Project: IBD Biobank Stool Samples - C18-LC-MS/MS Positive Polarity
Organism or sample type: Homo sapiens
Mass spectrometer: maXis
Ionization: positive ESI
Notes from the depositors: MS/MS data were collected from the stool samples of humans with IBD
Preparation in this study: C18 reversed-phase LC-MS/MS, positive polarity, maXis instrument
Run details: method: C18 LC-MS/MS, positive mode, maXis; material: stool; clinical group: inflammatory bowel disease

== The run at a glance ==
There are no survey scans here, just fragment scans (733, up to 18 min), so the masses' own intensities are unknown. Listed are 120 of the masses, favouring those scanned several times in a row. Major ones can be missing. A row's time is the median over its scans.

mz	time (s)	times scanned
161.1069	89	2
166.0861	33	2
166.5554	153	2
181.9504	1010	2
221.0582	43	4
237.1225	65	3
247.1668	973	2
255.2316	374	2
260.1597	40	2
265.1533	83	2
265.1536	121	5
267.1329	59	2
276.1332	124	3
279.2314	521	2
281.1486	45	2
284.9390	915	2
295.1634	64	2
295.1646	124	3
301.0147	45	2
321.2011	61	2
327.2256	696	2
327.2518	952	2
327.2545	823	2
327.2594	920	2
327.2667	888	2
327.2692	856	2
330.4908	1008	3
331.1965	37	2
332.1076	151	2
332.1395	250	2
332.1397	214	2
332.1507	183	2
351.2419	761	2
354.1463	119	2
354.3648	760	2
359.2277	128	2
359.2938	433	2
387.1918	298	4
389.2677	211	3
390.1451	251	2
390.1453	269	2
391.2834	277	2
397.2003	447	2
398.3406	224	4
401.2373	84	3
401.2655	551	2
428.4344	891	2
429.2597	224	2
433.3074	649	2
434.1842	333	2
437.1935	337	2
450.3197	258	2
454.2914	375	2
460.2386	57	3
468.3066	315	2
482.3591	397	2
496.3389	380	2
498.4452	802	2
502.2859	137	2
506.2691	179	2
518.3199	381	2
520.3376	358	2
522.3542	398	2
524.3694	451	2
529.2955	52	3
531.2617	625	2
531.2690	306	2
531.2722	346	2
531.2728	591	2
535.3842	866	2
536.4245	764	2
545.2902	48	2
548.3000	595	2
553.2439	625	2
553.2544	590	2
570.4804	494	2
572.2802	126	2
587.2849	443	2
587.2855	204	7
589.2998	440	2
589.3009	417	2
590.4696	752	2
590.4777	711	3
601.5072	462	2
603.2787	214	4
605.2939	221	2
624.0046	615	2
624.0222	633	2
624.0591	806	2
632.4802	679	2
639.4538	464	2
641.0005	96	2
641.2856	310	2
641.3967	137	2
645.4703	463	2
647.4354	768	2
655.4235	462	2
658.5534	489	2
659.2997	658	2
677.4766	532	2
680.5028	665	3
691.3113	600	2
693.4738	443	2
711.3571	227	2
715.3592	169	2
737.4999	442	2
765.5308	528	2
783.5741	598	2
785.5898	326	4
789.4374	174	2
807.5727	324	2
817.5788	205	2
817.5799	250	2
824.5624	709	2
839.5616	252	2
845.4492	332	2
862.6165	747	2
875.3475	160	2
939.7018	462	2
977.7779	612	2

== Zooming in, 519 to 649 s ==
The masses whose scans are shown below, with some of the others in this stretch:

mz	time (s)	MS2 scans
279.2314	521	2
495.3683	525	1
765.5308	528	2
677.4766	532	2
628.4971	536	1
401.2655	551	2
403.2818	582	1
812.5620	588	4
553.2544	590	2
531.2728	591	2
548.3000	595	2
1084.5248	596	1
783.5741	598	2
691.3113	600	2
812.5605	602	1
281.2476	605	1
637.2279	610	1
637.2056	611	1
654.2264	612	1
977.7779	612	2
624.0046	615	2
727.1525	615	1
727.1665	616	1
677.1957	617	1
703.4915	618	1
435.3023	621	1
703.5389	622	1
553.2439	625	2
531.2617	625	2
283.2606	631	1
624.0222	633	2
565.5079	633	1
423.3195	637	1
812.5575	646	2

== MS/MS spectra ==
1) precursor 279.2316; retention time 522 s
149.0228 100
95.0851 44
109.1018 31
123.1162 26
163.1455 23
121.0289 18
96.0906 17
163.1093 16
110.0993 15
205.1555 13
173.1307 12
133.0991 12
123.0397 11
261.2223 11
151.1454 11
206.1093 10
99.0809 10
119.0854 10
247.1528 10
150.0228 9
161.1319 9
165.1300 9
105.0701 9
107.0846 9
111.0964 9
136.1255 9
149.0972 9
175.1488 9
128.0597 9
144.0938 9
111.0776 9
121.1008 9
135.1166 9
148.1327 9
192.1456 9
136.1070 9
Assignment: Ion formula C18H31O2+; adduct and structure open. Some main peaks are unassigned, so the spectrum may be mixed.

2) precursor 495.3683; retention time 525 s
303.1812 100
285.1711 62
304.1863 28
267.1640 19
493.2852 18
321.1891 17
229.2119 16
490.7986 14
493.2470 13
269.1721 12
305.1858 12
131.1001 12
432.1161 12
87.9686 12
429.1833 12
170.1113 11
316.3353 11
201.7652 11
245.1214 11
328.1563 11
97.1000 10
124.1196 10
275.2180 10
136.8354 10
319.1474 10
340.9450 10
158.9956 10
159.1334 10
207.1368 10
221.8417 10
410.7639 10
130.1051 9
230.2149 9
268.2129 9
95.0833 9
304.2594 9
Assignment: Small ions: 97.1000 C7H13+. No formula scored well. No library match.

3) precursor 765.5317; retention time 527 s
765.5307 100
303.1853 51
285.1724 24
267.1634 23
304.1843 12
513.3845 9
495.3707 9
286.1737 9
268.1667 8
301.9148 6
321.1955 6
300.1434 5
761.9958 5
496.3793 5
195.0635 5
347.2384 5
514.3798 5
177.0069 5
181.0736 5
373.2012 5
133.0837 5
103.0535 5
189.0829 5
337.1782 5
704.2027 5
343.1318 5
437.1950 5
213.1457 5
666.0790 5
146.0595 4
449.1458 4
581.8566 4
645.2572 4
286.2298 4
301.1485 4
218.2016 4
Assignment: Small ions: 103.0535 C8H7+. No formula scored well. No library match.

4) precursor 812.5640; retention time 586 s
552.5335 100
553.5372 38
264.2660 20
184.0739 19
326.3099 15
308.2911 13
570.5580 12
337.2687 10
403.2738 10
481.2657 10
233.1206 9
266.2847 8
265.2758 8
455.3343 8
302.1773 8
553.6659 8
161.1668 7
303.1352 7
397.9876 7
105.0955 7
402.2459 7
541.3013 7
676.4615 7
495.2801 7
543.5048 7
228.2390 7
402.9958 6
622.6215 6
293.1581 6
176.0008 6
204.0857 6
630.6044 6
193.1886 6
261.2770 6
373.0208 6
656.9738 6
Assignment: Tentative composition C41H83NO12P+. Class: Sphingolipids.
Annotated peaks:
  570.5580 = C39H72NO+
  552.5335 = C35H70NO3+
  455.3343 = C26H47O6+
  402.2459 = C20H36NO7+
  293.1581 = C13H25O7+
  266.2847 = C18H36N+
  264.2660 = C18H34N+
  204.0857 = C8H14NO5+

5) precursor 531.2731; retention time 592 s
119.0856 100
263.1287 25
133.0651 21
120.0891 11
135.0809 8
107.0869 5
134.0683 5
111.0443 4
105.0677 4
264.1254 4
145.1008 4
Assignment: Small ions: 135.0809 C9H11O+, 119.0856 C9H11+. No formula scored well. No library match.

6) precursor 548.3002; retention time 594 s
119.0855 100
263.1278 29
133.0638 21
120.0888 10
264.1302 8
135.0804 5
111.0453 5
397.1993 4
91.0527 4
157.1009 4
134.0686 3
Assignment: Small ions: 135.0804 C9H11O+, 119.0855 C9H11+. No formula scored well. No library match.

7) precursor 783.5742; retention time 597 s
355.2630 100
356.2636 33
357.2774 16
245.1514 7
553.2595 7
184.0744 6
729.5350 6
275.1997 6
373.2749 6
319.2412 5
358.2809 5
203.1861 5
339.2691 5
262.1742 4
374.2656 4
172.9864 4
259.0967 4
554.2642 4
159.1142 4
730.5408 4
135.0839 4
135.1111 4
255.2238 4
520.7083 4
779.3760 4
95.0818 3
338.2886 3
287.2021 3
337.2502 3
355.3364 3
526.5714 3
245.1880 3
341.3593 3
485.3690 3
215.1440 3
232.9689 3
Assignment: Ion C48H79O8+, likely [M+H]+ of C48H78O8; structure open. This scan alone may not settle the call.
Annotated peaks:
  357.2774 = C24H37O2+
  355.2630 = C24H35O2+
  319.2412 = C24H31+
  275.1997 = C18H27O2+
  245.1514 = C16H21O2+

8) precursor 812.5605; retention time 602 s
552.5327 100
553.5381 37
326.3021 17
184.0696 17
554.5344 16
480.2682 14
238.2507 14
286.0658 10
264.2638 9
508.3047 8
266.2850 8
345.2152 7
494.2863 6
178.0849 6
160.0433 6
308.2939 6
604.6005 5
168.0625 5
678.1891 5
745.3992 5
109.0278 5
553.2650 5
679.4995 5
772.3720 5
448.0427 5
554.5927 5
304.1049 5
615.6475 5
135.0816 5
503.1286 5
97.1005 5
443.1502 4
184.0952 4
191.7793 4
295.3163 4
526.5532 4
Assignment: Tentative composition C41H83NO12P+.
Annotated peaks:
  604.6005 = C40H78NO2+
  552.5327 = C35H70NO3+
  526.5532 = C34H72NO2+
  494.2863 = C23H45NO8P+
  480.2682 = C22H43NO8P+
  308.2939 = C20H38NO+
  286.0658 = C8H17NO8P+
  238.2507 = C16H32N+
  184.0952 = C9H14NO3+
  178.0849 = C10H12NO2+
  109.0278 = C6H5O2+
  97.1005 = C7H13+

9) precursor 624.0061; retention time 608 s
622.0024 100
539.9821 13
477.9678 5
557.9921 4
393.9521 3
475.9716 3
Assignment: Reads as inorganic or metal-containing ion.

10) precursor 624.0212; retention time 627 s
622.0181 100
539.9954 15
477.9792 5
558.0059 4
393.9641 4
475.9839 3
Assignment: Reads as inorganic or metal-containing ion.

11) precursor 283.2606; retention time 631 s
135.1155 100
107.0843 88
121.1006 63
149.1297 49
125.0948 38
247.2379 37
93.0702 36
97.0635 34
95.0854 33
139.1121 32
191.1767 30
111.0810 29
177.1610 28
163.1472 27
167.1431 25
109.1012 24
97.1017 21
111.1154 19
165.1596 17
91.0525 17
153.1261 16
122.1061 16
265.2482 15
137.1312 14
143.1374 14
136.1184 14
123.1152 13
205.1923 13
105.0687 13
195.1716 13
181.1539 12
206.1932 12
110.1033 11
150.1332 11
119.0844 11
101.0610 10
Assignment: Ion C18H35O2+, likely [M+H]+ of C18H34O2; structure open.
Annotated peaks:
  167.1431 = C11H19O+
  153.1261 = C10H17O+
  139.1121 = C9H15O+
  137.1312 = C10H17+
  135.1155 = C10H15+
  125.0948 = C8H13O+
  121.1006 = C9H13+
  119.0844 = C9H11+
  109.1012 = C8H13+
  107.0843 = C8H11+
  105.0687 = C8H9+
  97.1017 = C7H13+
  97.0635 = C6H9O+
  95.0854 = C7H11+
  93.0702 = C7H9+

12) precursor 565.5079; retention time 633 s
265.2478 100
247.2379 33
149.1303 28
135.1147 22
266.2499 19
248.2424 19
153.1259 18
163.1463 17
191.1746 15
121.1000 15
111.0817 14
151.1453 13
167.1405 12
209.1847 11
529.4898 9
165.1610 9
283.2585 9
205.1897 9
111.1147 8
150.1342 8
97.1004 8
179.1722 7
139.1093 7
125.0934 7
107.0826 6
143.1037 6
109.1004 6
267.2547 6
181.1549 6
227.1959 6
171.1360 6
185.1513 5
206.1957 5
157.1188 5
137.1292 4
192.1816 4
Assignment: Small ions: 121.1000 C9H13+, 109.1004 C8H13+, 97.1004 C7H13+. No formula scored well. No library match.

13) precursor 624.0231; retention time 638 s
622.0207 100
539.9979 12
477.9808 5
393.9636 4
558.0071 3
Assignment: Reads as inorganic or metal-containing ion. This scan alone may not settle the call.

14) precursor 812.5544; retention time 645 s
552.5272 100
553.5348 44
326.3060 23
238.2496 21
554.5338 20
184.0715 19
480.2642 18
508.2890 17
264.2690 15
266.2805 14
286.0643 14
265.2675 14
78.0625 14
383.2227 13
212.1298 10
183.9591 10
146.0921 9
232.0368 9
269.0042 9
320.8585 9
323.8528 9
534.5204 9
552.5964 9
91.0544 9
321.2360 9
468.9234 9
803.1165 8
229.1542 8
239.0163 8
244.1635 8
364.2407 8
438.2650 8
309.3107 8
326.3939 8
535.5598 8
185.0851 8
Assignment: Tentatively the lipid SHexCer 35:0;O3 (C41H81NO12S, [M+H]+).
Annotated peaks:
  534.5204 = C35H68NO2+
  508.2890 = C24H46NO8S+
  438.2650 = C24H40NO4S+
  383.2227 = C21H35O4S+
  326.3060 = C20H40NO2+
  264.2690 = C18H34N+
  91.0544 = C7H7+

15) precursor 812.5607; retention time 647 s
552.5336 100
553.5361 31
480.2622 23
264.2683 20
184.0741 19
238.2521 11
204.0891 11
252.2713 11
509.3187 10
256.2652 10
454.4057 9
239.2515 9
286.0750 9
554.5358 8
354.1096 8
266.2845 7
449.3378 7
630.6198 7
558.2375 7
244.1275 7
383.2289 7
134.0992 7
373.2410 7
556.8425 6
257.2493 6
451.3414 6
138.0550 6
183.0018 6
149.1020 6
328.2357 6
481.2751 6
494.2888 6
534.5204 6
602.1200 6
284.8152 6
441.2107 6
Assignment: Tentative composition C41H83NO12P+.
Annotated peaks:
  552.5336 = C35H70NO3+
  534.5204 = C35H68NO2+
  494.2888 = C23H45NO8P+
  449.3378 = C24H50O5P+
  441.2107 = C22H33O9+
  266.2845 = C18H36N+
  264.2683 = C18H34N+
  238.2521 = C16H32N+
  138.0550 = C7H8NO2+

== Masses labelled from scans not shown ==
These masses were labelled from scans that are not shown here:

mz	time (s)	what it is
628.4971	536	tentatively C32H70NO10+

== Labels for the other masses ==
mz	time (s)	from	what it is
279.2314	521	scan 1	probably C18H31O2+ (the spectrum may be mixed)
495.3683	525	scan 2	unlabelled
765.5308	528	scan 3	unlabelled
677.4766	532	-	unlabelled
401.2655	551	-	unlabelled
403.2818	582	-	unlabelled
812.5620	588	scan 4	tentatively C41H83NO12P+
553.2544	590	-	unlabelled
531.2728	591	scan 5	unlabelled
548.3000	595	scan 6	unlabelled
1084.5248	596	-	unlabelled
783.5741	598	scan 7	probably C48H78O8 [M+H]+
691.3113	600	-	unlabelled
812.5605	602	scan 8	tentatively C41H83NO12P+
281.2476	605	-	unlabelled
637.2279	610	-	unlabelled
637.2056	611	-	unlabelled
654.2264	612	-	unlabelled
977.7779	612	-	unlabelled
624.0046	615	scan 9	probably an inorganic or metal-containing ion
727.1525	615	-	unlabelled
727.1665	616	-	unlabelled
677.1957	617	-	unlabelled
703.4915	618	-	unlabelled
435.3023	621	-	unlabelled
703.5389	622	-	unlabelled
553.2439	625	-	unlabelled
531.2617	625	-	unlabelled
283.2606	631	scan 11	probably C18H34O2 [M+H]+
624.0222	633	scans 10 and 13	probably an inorganic or metal-containing ion
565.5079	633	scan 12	unlabelled
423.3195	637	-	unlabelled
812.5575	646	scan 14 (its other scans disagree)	tentatively SHexCer 35:0;O3, C41H81NO12S [M+H]+